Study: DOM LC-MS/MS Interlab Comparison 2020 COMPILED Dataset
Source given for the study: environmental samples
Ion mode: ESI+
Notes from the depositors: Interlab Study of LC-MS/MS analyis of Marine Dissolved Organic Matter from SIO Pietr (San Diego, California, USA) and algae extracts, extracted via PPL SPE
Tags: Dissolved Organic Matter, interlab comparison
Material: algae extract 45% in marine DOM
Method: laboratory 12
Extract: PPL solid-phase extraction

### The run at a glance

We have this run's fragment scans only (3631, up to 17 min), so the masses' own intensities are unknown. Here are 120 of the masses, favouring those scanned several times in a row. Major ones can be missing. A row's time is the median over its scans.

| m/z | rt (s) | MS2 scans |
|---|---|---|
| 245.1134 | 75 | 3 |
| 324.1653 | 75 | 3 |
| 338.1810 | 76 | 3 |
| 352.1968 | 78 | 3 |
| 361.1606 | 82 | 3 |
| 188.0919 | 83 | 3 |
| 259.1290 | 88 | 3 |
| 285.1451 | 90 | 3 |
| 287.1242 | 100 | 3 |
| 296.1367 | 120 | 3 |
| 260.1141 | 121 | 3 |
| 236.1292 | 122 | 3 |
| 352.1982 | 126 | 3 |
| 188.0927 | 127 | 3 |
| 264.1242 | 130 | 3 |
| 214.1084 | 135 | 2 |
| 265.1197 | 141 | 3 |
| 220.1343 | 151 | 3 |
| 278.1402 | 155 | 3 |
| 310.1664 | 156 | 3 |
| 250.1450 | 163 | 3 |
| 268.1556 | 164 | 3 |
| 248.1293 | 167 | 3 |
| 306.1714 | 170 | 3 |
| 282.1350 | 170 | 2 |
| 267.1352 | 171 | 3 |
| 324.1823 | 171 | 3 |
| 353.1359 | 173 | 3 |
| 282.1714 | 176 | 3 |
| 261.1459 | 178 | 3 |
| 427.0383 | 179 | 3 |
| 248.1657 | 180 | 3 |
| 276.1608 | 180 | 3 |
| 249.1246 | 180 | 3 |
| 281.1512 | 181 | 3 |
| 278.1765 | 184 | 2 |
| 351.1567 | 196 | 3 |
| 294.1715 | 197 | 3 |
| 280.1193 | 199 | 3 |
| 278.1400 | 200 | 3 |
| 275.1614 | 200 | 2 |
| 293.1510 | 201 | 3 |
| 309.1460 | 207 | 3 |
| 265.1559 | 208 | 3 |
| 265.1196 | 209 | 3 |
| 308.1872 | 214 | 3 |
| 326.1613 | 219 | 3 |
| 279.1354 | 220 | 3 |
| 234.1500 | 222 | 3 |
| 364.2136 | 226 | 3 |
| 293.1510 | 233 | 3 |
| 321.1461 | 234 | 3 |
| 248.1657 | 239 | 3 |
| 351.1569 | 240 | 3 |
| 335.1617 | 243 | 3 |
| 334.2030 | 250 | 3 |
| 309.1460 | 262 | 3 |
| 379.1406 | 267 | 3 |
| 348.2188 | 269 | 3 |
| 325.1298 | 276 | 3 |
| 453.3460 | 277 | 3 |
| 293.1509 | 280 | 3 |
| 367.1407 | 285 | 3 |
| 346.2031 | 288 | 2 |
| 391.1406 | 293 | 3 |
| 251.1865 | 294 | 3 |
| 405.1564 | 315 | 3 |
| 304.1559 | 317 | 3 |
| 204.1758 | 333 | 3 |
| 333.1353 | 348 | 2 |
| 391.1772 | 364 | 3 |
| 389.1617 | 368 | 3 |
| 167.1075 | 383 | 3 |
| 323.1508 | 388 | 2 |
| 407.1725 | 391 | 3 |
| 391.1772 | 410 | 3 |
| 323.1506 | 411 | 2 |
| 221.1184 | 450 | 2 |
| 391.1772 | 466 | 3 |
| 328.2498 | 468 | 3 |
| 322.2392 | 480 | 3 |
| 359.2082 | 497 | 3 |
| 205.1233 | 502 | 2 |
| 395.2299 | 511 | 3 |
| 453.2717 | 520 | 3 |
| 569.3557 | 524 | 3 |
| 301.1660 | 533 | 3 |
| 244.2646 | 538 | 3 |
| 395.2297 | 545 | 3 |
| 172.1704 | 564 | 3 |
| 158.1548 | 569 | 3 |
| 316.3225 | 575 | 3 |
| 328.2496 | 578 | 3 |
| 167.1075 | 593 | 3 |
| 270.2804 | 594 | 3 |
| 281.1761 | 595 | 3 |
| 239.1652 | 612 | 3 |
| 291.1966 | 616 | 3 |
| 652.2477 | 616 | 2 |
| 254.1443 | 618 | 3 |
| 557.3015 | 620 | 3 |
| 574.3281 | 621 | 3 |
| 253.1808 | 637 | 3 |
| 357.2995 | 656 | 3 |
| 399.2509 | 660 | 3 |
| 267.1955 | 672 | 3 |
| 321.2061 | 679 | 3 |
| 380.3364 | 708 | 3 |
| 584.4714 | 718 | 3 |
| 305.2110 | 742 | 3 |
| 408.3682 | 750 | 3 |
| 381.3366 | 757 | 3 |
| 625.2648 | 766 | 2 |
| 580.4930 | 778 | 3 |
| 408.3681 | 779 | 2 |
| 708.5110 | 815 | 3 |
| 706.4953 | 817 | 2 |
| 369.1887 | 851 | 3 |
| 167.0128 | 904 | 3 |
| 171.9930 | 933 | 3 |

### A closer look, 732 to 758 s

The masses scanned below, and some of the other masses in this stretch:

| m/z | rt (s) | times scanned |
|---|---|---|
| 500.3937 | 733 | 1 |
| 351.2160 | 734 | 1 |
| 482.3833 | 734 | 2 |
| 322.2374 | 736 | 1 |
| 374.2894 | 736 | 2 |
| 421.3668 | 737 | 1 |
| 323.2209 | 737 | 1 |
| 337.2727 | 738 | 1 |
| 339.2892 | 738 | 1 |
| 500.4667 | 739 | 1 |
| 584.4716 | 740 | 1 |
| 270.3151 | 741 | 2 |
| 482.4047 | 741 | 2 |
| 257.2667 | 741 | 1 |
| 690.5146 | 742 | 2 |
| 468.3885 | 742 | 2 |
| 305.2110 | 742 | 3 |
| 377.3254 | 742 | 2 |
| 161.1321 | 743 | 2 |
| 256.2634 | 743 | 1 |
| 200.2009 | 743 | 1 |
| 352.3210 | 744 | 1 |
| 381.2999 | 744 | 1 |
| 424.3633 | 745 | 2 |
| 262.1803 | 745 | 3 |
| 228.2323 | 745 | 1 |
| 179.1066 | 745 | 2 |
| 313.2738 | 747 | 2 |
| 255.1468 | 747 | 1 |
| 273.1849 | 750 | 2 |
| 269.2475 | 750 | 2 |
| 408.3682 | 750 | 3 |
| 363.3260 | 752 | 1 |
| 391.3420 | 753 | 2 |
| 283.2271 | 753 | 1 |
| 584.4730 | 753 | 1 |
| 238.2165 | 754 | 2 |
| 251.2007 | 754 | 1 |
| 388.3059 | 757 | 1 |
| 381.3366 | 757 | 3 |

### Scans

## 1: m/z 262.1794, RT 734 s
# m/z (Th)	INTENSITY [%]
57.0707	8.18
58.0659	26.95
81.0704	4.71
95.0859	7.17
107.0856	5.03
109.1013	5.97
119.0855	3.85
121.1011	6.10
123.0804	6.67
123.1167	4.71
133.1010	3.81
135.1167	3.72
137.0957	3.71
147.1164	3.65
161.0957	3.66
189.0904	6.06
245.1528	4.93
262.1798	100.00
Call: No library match. No formula scored well. Losses from the precursor: NH3 to 245.1528. Low-mass fragments fit 119.0855 C9H11+, 109.1013 C8H13+, 107.0856 C8H11+, 95.0859 C7H11+, 81.0704 C6H9+, 58.0659 C3H8N+, 57.0707 C4H9+.

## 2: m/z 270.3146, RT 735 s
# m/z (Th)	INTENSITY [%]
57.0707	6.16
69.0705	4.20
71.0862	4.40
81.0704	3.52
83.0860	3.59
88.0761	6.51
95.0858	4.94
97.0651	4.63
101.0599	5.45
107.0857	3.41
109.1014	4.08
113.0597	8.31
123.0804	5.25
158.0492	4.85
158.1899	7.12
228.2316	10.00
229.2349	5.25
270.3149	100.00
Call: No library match. No formula scored well. Low-mass fragments fit 71.0862 C5H11+, 69.0705 C5H9+, 57.0707 C4H9+.

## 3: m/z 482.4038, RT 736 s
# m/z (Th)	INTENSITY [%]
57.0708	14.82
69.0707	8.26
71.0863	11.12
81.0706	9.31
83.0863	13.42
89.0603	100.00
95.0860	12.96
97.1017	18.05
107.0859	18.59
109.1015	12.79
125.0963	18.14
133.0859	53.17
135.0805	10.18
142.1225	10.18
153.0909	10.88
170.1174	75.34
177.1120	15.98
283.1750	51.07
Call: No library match. No formula scored well. Low-mass fragments fit 109.1015 C8H13+, 107.0859 C8H11+, 97.1017 C7H13+, 95.0860 C7H11+, 89.0603 C4H9O2+, 83.0863 C6H11+, 81.0706 C6H9+, 71.0863 C5H11+, 69.0707 C5H9+, 57.0708 C4H9+. Often a marker: 89.0603 (polyethylene glycol unit); isomers are possible.

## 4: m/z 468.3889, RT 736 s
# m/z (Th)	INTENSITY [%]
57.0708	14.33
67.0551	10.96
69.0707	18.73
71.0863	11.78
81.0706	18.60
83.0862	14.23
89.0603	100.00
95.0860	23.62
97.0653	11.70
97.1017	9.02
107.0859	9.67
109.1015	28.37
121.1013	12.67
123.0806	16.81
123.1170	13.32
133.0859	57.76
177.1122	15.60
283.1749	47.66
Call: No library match. No formula scored well. Low-mass fragments fit 123.1170 C9H15+, 109.1015 C8H13+, 107.0859 C8H11+, 97.1017 C7H13+, 97.0653 C6H9O+, 95.0860 C7H11+, 89.0603 C4H9O2+, 83.0862 C6H11+, 81.0706 C6H9+, 71.0863 C5H11+, 69.0707 C5H9+, 67.0551 C5H7+, 57.0708 C4H9+. Often a marker: 89.0603 (polyethylene glycol unit); isomers are possible.

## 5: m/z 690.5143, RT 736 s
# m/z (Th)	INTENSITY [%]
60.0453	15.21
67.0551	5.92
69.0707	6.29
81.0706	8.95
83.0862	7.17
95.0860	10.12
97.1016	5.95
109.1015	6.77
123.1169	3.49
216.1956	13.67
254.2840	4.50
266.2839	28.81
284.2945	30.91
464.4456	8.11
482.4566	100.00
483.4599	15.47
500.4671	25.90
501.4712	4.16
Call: Ion formula probably C37H72NO10+. This scan alone may not settle the call.

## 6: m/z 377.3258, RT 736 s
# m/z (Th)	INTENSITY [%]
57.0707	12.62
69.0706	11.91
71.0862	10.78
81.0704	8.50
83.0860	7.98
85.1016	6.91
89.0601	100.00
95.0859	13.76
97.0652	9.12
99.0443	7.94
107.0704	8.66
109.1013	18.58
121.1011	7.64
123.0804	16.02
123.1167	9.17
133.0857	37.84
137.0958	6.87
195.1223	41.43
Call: [M+H]+ of C21H44O5; a weak lead is 2-[2-[2-(2-tridecoxyethoxy)ethoxy]ethoxy]ethanol, CCCCCCCCCCCCCOCCOCCOCCOCCO or something close to it. (p = 0.57). Likely class: Organooxygen compounds.
Annotated peaks: m/z 57.0707 C4H9+ | m/z 69.0706 C5H9+ | m/z 71.0862 C5H11+ | m/z 81.0704 C6H9+ | m/z 83.0860 C6H11+ | m/z 85.1016 C6H13+ | m/z 95.0859 C7H11+ | m/z 97.0652 C6H9O+ | m/z 99.0443 C5H7O2+ | m/z 107.0704 C4H11O3+ | m/z 109.1013 C8H13+ | m/z 123.1167 C9H15+

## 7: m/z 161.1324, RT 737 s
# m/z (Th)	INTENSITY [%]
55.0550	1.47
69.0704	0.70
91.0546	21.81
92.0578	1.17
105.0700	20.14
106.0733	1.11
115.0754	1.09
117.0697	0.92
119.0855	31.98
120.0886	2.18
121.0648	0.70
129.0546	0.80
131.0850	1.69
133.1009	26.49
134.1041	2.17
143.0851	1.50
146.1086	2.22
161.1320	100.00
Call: Composition C12H17+; not identified further. This scan alone may not settle the call. (p = 0.92).
Annotated peaks: m/z 55.0550 C4H7+ | m/z 91.0546 C7H7+ loss of C5H10 | m/z 105.0700 C8H9+ loss of C4H8 | m/z 119.0855 C9H11+ loss of C3H6 | m/z 161.1320 C12H17+ (precursor)
Chance of each structure for C12H18O [M+H-H2O]+: CC1(C)C2CC=C(C3(O)CC3)C1C2: 10% | 2-ethenyl-6-ethylidenebicyclo[2.2.2]octan-2-ol, C=CC1(O)CC2CCC1C(=CC)C2: 6% | other: 84%

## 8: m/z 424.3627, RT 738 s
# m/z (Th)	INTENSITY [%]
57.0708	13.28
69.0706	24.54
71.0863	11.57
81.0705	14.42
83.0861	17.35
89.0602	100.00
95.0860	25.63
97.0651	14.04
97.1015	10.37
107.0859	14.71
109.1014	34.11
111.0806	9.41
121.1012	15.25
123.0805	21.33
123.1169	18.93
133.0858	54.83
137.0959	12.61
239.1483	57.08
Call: [M+NH4]+ of C22H46O6; probably Laureth-5, CCCCCCCCCCCCOCCOCCOCCOCCOCCO or a near isomer. (p = 0.72). Likely class: Organooxygen compounds.
Annotated peaks: m/z 57.0708 C4H9+ | m/z 69.0706 C5H9+ | m/z 71.0863 C5H11+ | m/z 81.0705 C6H9+ | m/z 83.0861 C6H11+ | m/z 95.0860 C7H11+ | m/z 97.0651 C6H9O+ | m/z 97.1015 C7H13+ | m/z 107.0859 C8H11+ | m/z 109.1014 C8H13+ | m/z 111.0806 C7H11O+ | m/z 123.1169 C9H15+
Chance of each structure for C22H46O6 [M+NH4]+: Laureth-5, CCCCCCCCCCCCOCCOCCOCCOCCOCCO: 18% | CCCCCCCCCCC(C)OCCOCCOCCOCCOCCO: 8% | CCCCCCCCCC(CC)OCCOCCOCCOCCOCCO: 5% | other: 69%

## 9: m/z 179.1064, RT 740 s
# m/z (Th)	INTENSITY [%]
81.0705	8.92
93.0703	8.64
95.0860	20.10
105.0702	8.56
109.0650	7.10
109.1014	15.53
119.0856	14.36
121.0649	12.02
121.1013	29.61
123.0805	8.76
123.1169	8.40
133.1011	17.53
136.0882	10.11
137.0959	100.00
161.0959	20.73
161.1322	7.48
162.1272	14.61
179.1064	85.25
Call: C11H15O2+; most likely C11H14O2 as [M+H]+. No structure assigned. (p = 0.82). Likely class: Organooxygen compounds.
Annotated peaks: m/z 81.0705 C6H9+ loss of C5H6O2 | m/z 93.0703 C7H9+ loss of C4H6O2 | m/z 95.0860 C7H11+ loss of C4H4O2 | m/z 105.0702 C8H9+ loss of C3H6O2 | m/z 109.0650 C7H9O+ loss of C4H6O | m/z 109.1014 C8H13+ loss of C3H2O2 | m/z 119.0856 C9H11+ loss of C2H4O2 | m/z 121.0649 C8H9O+ loss of C3H6O | m/z 123.1169 C9H15+ loss of C2O2 | m/z 136.0882 C9H12O+• | m/z 137.0959 C9H13O+ loss of C2H2O | m/z 179.1064 C11H15O2+ (precursor)
Chance of each structure for C11H14O2 [M+H]+: 3-acetyl-2,4,4-trimethylcyclohexa-2,5-dien-1-one, CC(=O)C1=C(C)C(=O)C=CC1(C)C: 16% | 2,6-dimethyl-6-(2-oxopropyl)cyclohexa-2,4-dien-1-one, CC(=O)CC1(C)C=CC=C(C)C1=O: 10% | 5-acetyl-4,6,6-trimethylcyclohexa-2,4-dien-1-one, CC(=O)C1=C(C)C=CC(=O)C1(C)C: 7% | other: 67%

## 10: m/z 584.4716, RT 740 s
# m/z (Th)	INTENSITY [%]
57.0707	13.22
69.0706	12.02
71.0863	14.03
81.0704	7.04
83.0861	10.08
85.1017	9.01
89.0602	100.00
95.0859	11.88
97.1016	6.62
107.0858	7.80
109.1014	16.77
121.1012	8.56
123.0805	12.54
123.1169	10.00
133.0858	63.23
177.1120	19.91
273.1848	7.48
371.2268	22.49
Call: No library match. No formula scored well. Low-mass fragments fit 123.1169 C9H15+, 109.1014 C8H13+, 107.0858 C8H11+, 97.1016 C7H13+, 95.0859 C7H11+, 89.0602 C4H9O2+, 85.1017 C6H13+, 83.0861 C6H11+, 81.0704 C6H9+, 71.0863 C5H11+, 69.0706 C5H9+, 57.0707 C4H9+. Often a marker: 89.0602 (polyethylene glycol unit); isomers are possible.

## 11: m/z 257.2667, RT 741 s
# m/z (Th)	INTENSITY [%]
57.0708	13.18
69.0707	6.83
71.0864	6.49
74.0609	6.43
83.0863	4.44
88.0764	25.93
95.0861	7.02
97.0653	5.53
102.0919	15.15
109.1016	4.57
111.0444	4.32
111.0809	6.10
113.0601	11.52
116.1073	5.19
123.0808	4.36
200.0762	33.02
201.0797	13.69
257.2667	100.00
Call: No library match. No formula scored well. Low-mass fragments fit 57.0708 C4H9+.

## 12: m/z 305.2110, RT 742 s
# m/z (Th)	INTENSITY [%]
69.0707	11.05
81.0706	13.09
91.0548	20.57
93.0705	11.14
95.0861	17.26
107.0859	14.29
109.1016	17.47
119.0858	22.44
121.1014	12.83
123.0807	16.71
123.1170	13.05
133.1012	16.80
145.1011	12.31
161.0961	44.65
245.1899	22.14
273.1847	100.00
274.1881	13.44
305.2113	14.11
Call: Composition C19H29O3+; not identified further. (p = 1.00).
Annotated peaks: m/z 69.0707 C5H9+ | m/z 81.0706 C6H9+ | m/z 91.0548 C7H7+ | m/z 93.0705 C7H9+ | m/z 95.0861 C7H11+ | m/z 107.0859 C8H11+ | m/z 109.1016 C8H13+ | m/z 119.0858 C9H11+ | m/z 123.1170 C9H15+ | m/z 145.1011 C11H13+ | m/z 161.0961 C11H13O+ | m/z 305.2113 C19H29O3+ (precursor)
Chance of each structure for C19H28O3 [M+H]+: CCC=CC=C1C(=O)C=CC1CCCCCCCC(=O)OC: 12% | other: 88%

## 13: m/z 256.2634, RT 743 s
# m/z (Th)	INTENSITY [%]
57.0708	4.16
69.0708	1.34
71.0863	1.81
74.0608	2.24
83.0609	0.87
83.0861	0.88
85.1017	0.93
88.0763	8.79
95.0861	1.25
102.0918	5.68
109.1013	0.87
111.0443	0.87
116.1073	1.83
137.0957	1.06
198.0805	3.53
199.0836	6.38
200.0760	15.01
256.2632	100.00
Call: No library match. No formula scored well. Low-mass fragments fit 88.0763 C4H10NO+, 85.1017 C6H13+, 83.0861 C6H11+, 74.0608 C3H8NO+, 71.0863 C5H11+, 69.0708 C5H9+, 57.0708 C4H9+.

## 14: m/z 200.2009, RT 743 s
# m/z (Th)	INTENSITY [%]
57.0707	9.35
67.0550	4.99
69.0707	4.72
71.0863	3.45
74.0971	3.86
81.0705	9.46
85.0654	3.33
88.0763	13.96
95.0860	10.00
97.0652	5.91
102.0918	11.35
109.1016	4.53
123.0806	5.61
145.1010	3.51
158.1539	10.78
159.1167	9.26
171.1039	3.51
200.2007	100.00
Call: C12H26NO+; most likely C12H25NO as [M+H]+. No structure assigned. (p = 0.78).
Annotated peaks: m/z 57.0707 C4H9+ | m/z 67.0550 C5H7+ | m/z 69.0707 C5H9+ | m/z 71.0863 C5H11+ | m/z 74.0971 C4H12N+ | m/z 81.0705 C6H9+ | m/z 85.0654 C5H9O+ | m/z 88.0763 C4H10NO+ | m/z 95.0860 C7H11+ | m/z 97.0652 C6H9O+ | m/z 102.0918 C5H12NO+ loss of C7H14 | m/z 109.1016 C8H13+ | m/z 200.2007 C12H26NO+ (precursor)

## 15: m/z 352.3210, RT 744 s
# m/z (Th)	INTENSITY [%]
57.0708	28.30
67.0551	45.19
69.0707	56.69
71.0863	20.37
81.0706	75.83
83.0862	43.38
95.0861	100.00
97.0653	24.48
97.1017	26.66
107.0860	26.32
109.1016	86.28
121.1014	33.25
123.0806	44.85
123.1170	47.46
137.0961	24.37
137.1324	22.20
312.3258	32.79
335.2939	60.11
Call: Composition C22H42NO2+; not identified further. This scan alone may not settle the call. (p = 0.94).
Annotated peaks: m/z 57.0708 C4H9+ | m/z 67.0551 C5H7+ | m/z 69.0707 C5H9+ | m/z 71.0863 C5H11+ | m/z 81.0706 C6H9+ | m/z 83.0862 C6H11+ | m/z 95.0861 C7H11+ | m/z 97.0653 C6H9O+ | m/z 97.1017 C7H13+ | m/z 107.0860 C8H11+ | m/z 109.1016 C8H13+ | m/z 123.1170 C9H15+ | m/z 137.0961 C9H13O+ | m/z 137.1324 C10H17+

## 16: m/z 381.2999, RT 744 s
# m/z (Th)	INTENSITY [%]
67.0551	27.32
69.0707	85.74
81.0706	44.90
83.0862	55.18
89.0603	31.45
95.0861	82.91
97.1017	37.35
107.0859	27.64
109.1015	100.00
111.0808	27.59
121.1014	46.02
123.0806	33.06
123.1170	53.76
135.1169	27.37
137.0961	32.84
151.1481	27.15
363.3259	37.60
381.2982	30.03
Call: Ion formula probably C23H41O4+.
Annotated peaks: m/z 67.0551 C5H7+ | m/z 69.0707 C5H9+ | m/z 81.0706 C6H9+ | m/z 83.0862 C6H11+ | m/z 95.0861 C7H11+ | m/z 97.1017 C7H13+ | m/z 107.0859 C8H11+ | m/z 109.1015 C8H13+ | m/z 111.0808 C7H11O+ | m/z 123.1170 C9H15+ | m/z 135.1169 C10H15+ | m/z 137.0961 C9H13O+ | m/z 151.1481 C11H19+ | m/z 381.2982 C23H41O4+ (precursor)

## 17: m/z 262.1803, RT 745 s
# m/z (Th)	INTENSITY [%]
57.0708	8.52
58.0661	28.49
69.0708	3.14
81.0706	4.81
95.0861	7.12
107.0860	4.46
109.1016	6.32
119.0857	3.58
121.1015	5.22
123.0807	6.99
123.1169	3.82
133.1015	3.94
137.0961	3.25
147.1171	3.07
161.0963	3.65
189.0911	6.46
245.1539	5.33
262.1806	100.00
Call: Ion formula probably C16H24NO2+. This scan alone may not settle the call. (p = 0.75).
Annotated peaks: m/z 57.0708 C4H9+ | m/z 58.0661 C3H8N+ | m/z 69.0708 C5H9+ | m/z 81.0706 C6H9+ | m/z 95.0861 C7H11+ | m/z 107.0860 C8H11+ | m/z 109.1016 C8H13+ | m/z 119.0857 C9H11+ | m/z 123.1169 C9H15+ | m/z 137.0961 C9H13O+ | m/z 147.1171 C11H15+ | m/z 161.0963 C11H13O+ | m/z 245.1539 C16H21O2+ loss of NH3 | m/z 262.1806 C16H24NO2+ (precursor)

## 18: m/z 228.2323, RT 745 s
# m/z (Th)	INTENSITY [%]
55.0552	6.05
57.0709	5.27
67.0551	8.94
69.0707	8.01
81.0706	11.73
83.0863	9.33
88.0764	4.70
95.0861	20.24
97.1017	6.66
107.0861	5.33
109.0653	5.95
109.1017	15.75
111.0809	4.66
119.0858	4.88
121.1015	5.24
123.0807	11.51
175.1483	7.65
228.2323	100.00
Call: Ion formula probably C14H30NO+. This scan alone may not settle the call. (p = 0.81).
Annotated peaks: m/z 55.0552 C4H7+ | m/z 57.0709 C4H9+ | m/z 67.0551 C5H7+ | m/z 69.0707 C5H9+ | m/z 81.0706 C6H9+ | m/z 83.0863 C6H11+ | m/z 88.0764 C4H10NO+ | m/z 95.0861 C7H11+ | m/z 97.1017 C7H13+ | m/z 107.0861 C8H11+ | m/z 109.1017 C8H13+ | m/z 111.0809 C7H11O+ | m/z 228.2323 C14H30NO+ (precursor)

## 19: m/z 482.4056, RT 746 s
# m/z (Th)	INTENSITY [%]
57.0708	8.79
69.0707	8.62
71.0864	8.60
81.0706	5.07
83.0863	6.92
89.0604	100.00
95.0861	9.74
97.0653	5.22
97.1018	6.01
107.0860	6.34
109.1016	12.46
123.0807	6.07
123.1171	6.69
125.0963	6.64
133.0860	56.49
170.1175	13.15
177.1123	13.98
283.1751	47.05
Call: C25H56NO7+; most likely C25H52O7 as [M+NH4]+. No structure assigned. (p = 0.84).
Annotated peaks: m/z 57.0708 C4H9+ | m/z 69.0707 C5H9+ | m/z 71.0864 C5H11+ | m/z 81.0706 C6H9+ | m/z 83.0863 C6H11+ | m/z 95.0861 C7H11+ | m/z 97.0653 C6H9O+ | m/z 97.1018 C7H13+ | m/z 107.0860 C8H11+ | m/z 109.1016 C8H13+ | m/z 123.1171 C9H15+ | m/z 125.0963 C8H13O+
Chance of each structure for C25H52O7 [M+NH4]+: CCCCCCCCCCCCCOCCOCCOCCOCCOCCOCCO: 13% | CCCCCCCCCCCC(C)OCCOCCOCCOCCOCCOCCO (in silico): 7% | other: 80%

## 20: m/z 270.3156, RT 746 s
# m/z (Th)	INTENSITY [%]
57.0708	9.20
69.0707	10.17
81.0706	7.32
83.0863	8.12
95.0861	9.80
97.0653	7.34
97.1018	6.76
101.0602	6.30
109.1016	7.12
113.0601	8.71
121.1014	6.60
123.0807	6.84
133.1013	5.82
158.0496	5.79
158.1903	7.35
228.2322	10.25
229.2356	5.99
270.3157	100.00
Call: Composition C18H40N+; not identified further. This scan alone may not settle the call.

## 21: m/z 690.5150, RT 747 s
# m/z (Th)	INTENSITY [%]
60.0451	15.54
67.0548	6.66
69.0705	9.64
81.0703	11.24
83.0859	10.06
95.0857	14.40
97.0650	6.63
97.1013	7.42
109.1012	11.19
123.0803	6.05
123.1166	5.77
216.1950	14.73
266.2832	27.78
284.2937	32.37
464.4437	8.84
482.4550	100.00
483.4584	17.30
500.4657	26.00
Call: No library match. No formula scored well. Low-mass fragments fit 109.1012 C8H13+, 97.1013 C7H13+, 95.0857 C7H11+, 83.0859 C6H11+, 81.0703 C6H9+, 69.0705 C5H9+, 67.0548 C5H7+, 60.0451 C2H6NO+.

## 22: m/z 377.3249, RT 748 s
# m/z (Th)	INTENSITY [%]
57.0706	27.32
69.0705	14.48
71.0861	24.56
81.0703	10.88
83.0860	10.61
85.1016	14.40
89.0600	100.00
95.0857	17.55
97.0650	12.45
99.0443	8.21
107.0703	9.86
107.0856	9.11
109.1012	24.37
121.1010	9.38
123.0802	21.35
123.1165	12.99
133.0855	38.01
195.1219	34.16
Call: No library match. No formula scored well. Low-mass fragments fit 109.1012 C8H13+, 107.0856 C8H11+, 107.0703 C4H11O3+, 95.0857 C7H11+, 89.0600 C4H9O2+, 85.1016 C6H13+, 83.0860 C6H11+, 81.0703 C6H9+, 71.0861 C5H11+, 69.0705 C5H9+, 57.0706 C4H9+. Often a marker: 89.0600 (polyethylene glycol unit); isomers are possible.

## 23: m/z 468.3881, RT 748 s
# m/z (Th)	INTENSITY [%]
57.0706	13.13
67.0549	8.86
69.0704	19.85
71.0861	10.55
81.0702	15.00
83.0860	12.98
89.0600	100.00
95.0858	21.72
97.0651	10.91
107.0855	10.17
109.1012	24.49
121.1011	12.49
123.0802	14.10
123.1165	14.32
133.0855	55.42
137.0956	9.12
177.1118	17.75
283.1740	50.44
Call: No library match. No formula scored well. Low-mass fragments fit 109.1012 C8H13+, 107.0855 C8H11+, 95.0858 C7H11+, 89.0600 C4H9O2+, 83.0860 C6H11+, 81.0702 C6H9+, 71.0861 C5H11+, 69.0704 C5H9+, 67.0549 C5H7+, 57.0706 C4H9+. Often a marker: 89.0600 (polyethylene glycol unit); isomers are possible.

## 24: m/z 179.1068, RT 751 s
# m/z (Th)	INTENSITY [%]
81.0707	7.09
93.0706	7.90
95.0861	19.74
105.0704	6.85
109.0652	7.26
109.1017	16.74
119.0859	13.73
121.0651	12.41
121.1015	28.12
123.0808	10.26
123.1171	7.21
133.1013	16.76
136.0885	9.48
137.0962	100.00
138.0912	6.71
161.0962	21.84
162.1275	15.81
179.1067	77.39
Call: C11H15O2+; most likely C11H14O2 as [M+H]+. No structure assigned. (p = 0.82). Likely class: Organooxygen compounds.
Annotated peaks: m/z 81.0707 C6H9+ loss of C5H6O2 | m/z 93.0706 C7H9+ loss of C4H6O2 | m/z 95.0861 C7H11+ loss of C4H4O2 | m/z 105.0704 C8H9+ loss of C3H6O2 | m/z 109.0652 C7H9O+ loss of C4H6O | m/z 109.1017 C8H13+ loss of C3H2O2 | m/z 119.0859 C9H11+ loss of C2H4O2 | m/z 121.0651 C8H9O+ loss of C3H6O | m/z 123.1171 C9H15+ loss of C2O2 | m/z 137.0962 C9H13O+ loss of C2H2O | m/z 161.0962 C11H13O+ loss of H2O | m/z 179.1067 C11H15O2+ (precursor)
Chance of each structure for C11H14O2 [M+H]+: 3-acetyl-2,4,4-trimethylcyclohexa-2,5-dien-1-one, CC(=O)C1=C(C)C(=O)C=CC1(C)C: 16% | 2,6-dimethyl-6-(2-oxopropyl)cyclohexa-2,4-dien-1-one, CC(=O)CC1(C)C=CC=C(C)C1=O: 10% | 5-acetyl-4,6,6-trimethylcyclohexa-2,4-dien-1-one, CC(=O)C1=C(C)C=CC(=O)C1(C)C: 7% | other: 67%

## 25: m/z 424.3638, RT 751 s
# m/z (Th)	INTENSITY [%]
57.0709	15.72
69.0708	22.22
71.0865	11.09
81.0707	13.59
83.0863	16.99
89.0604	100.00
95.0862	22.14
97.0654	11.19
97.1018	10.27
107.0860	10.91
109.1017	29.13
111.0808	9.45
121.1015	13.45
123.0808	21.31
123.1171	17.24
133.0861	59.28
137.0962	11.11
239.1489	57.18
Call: [M+NH4]+ of C22H46O6; probably Laureth-5, CCCCCCCCCCCCOCCOCCOCCOCCOCCO or a near isomer. (p = 0.72). Likely class: Organooxygen compounds.
Annotated peaks: m/z 57.0709 C4H9+ | m/z 69.0708 C5H9+ | m/z 71.0865 C5H11+ | m/z 81.0707 C6H9+ | m/z 83.0863 C6H11+ | m/z 95.0862 C7H11+ | m/z 97.0654 C6H9O+ | m/z 97.1018 C7H13+ | m/z 107.0860 C8H11+ | m/z 109.1017 C8H13+ | m/z 111.0808 C7H11O+ | m/z 123.1171 C9H15+ | m/z 137.0962 C9H13O+
Chance of each structure for C22H46O6 [M+NH4]+: Laureth-5, CCCCCCCCCCCCOCCOCCOCCOCCOCCO: 18% | CCCCCCCCCCC(C)OCCOCCOCCOCCOCCO: 8% | CCCCCCCCCC(CC)OCCOCCOCCOCCOCCO: 5% | other: 69%

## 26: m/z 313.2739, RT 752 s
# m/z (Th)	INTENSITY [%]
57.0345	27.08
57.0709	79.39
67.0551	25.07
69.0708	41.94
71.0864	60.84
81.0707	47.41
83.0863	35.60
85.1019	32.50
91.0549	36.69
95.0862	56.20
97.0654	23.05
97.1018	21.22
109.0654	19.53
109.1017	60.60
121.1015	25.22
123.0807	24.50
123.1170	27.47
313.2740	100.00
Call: Likely the lipid MG 16:0 (C19H38O4, [M+H-H2O]+). (p = 0.76).
Annotated peaks: m/z 57.0345 C3H5O+ | m/z 57.0709 C4H9+ | m/z 67.0551 C5H7+ | m/z 69.0708 C5H9+ | m/z 71.0864 C5H11+ | m/z 81.0707 C6H9+ | m/z 83.0863 C6H11+ | m/z 85.1019 C6H13+ | m/z 91.0549 C7H7+ | m/z 95.0862 C7H11+ | m/z 97.0654 C6H9O+ | m/z 97.1018 C7H13+ | m/z 109.0654 C7H9O+ | m/z 109.1017 C8H13+ | m/z 123.1170 C9H15+ | m/z 313.2740 C19H37O3+ (precursor)

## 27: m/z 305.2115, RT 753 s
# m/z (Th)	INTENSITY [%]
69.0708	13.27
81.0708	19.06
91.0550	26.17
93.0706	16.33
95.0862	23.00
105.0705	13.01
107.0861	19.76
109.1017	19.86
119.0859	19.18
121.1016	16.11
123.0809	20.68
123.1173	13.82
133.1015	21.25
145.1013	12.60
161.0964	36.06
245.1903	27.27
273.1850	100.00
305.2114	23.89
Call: Composition C19H29O3+; not identified further. (p = 1.00).
Annotated peaks: m/z 69.0708 C5H9+ | m/z 81.0708 C6H9+ | m/z 91.0550 C7H7+ | m/z 93.0706 C7H9+ | m/z 95.0862 C7H11+ | m/z 105.0705 C8H9+ | m/z 107.0861 C8H11+ | m/z 109.1017 C8H13+ | m/z 119.0859 C9H11+ | m/z 123.1173 C9H15+ | m/z 145.1013 C11H13+ | m/z 161.0964 C11H13O+ | m/z 305.2114 C19H29O3+ (precursor)
Chance of each structure for C19H28O3 [M+H]+: CCC=CC=C1C(=O)C=CC1CCCCCCCC(=O)OC: 12% | other: 88%

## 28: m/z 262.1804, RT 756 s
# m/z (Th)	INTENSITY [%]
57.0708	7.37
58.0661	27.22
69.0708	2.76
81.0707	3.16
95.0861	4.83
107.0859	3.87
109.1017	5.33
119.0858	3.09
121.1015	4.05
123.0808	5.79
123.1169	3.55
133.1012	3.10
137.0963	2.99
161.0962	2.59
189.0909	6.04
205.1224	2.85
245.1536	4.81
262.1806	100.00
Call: Ion formula probably C16H24NO2+. This scan alone may not settle the call. (p = 0.85).
Annotated peaks: m/z 57.0708 C4H9+ | m/z 58.0661 C3H8N+ | m/z 69.0708 C5H9+ | m/z 81.0707 C6H9+ | m/z 95.0861 C7H11+ | m/z 107.0859 C8H11+ | m/z 109.1017 C8H13+ | m/z 119.0858 C9H11+ | m/z 123.1169 C9H15+ | m/z 137.0963 C9H13O+ | m/z 161.0962 C11H13O+ | m/z 262.1806 C16H24NO2+ (precursor)

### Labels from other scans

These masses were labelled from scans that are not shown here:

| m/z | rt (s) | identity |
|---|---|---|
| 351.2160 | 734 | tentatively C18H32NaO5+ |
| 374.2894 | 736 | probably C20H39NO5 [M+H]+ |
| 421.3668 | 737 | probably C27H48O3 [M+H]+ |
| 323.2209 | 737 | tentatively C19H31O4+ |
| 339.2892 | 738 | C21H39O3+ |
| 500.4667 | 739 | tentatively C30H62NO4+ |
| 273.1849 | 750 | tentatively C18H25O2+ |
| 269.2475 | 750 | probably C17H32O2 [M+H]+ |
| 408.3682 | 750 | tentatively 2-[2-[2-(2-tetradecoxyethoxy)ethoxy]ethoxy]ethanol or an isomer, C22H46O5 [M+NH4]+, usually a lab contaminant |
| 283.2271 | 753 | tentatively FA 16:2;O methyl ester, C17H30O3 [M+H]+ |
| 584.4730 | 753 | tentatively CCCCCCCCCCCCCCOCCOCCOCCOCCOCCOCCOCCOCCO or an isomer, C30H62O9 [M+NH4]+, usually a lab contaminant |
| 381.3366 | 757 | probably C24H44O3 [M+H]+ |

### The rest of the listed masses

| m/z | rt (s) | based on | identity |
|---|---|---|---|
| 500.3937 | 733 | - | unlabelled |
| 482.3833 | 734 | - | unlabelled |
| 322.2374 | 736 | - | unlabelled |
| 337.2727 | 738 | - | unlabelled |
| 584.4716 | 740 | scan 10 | unlabelled |
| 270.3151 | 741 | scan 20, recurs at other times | probably C18H40N+ (perhaps background, or a peak's tail) |
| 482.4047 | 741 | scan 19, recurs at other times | probably C25H52O7 [M+NH4]+ (perhaps background, or a peak's tail) |
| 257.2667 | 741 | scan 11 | unlabelled |
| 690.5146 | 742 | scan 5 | tentatively C37H72NO10+ |
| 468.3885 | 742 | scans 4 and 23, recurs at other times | unlabelled (perhaps background, or a peak's tail) |
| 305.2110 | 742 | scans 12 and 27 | C19H29O3+ |
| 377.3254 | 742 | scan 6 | tentatively 2-[2-[2-(2-tridecoxyethoxy)ethoxy]ethoxy]ethanol or an isomer, C21H44O5 [M+H]+, usually a lab contaminant |
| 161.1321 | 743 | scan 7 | probably C12H17+ |
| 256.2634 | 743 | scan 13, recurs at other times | unlabelled (perhaps background, or a peak's tail) |
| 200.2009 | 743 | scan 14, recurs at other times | probably C12H25NO [M+H]+ (perhaps background, or a peak's tail) |
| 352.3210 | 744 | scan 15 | probably C22H42NO2+ |
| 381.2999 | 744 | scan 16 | tentatively C23H41O4+ |
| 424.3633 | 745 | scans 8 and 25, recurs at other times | likely Laureth-5 or an isomer, C22H46O6 [M+NH4]+, usually a lab contaminant (perhaps background, or a peak's tail) |
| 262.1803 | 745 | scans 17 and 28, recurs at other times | tentatively C16H24NO2+ (perhaps background, or a peak's tail) |
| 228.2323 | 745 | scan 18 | tentatively C14H30NO+ |
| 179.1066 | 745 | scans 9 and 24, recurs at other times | probably C11H14O2 [M+H]+ (perhaps background, or a peak's tail) |
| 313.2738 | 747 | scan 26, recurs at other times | likely MG 16:0, C19H38O4 [M+H-H2O]+ (perhaps background, or a peak's tail) |
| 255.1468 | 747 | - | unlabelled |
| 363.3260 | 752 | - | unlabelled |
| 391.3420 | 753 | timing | probably [M+H]+ of the molecule that gives 408.3682 (C22H46O5), usually a lab contaminant |
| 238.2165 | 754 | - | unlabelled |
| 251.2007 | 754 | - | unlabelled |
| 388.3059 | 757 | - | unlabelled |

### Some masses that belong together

- At 750 s, 2 masses probably come from one molecule, tentatively 2-[2-[2-(2-tetradecoxyethoxy)ethoxy]ethoxy]ethanol or an isomer (C22H46O5), usually a lab contaminant: 408.3682 [M+NH4]+ and 391.3420 [M+H]+.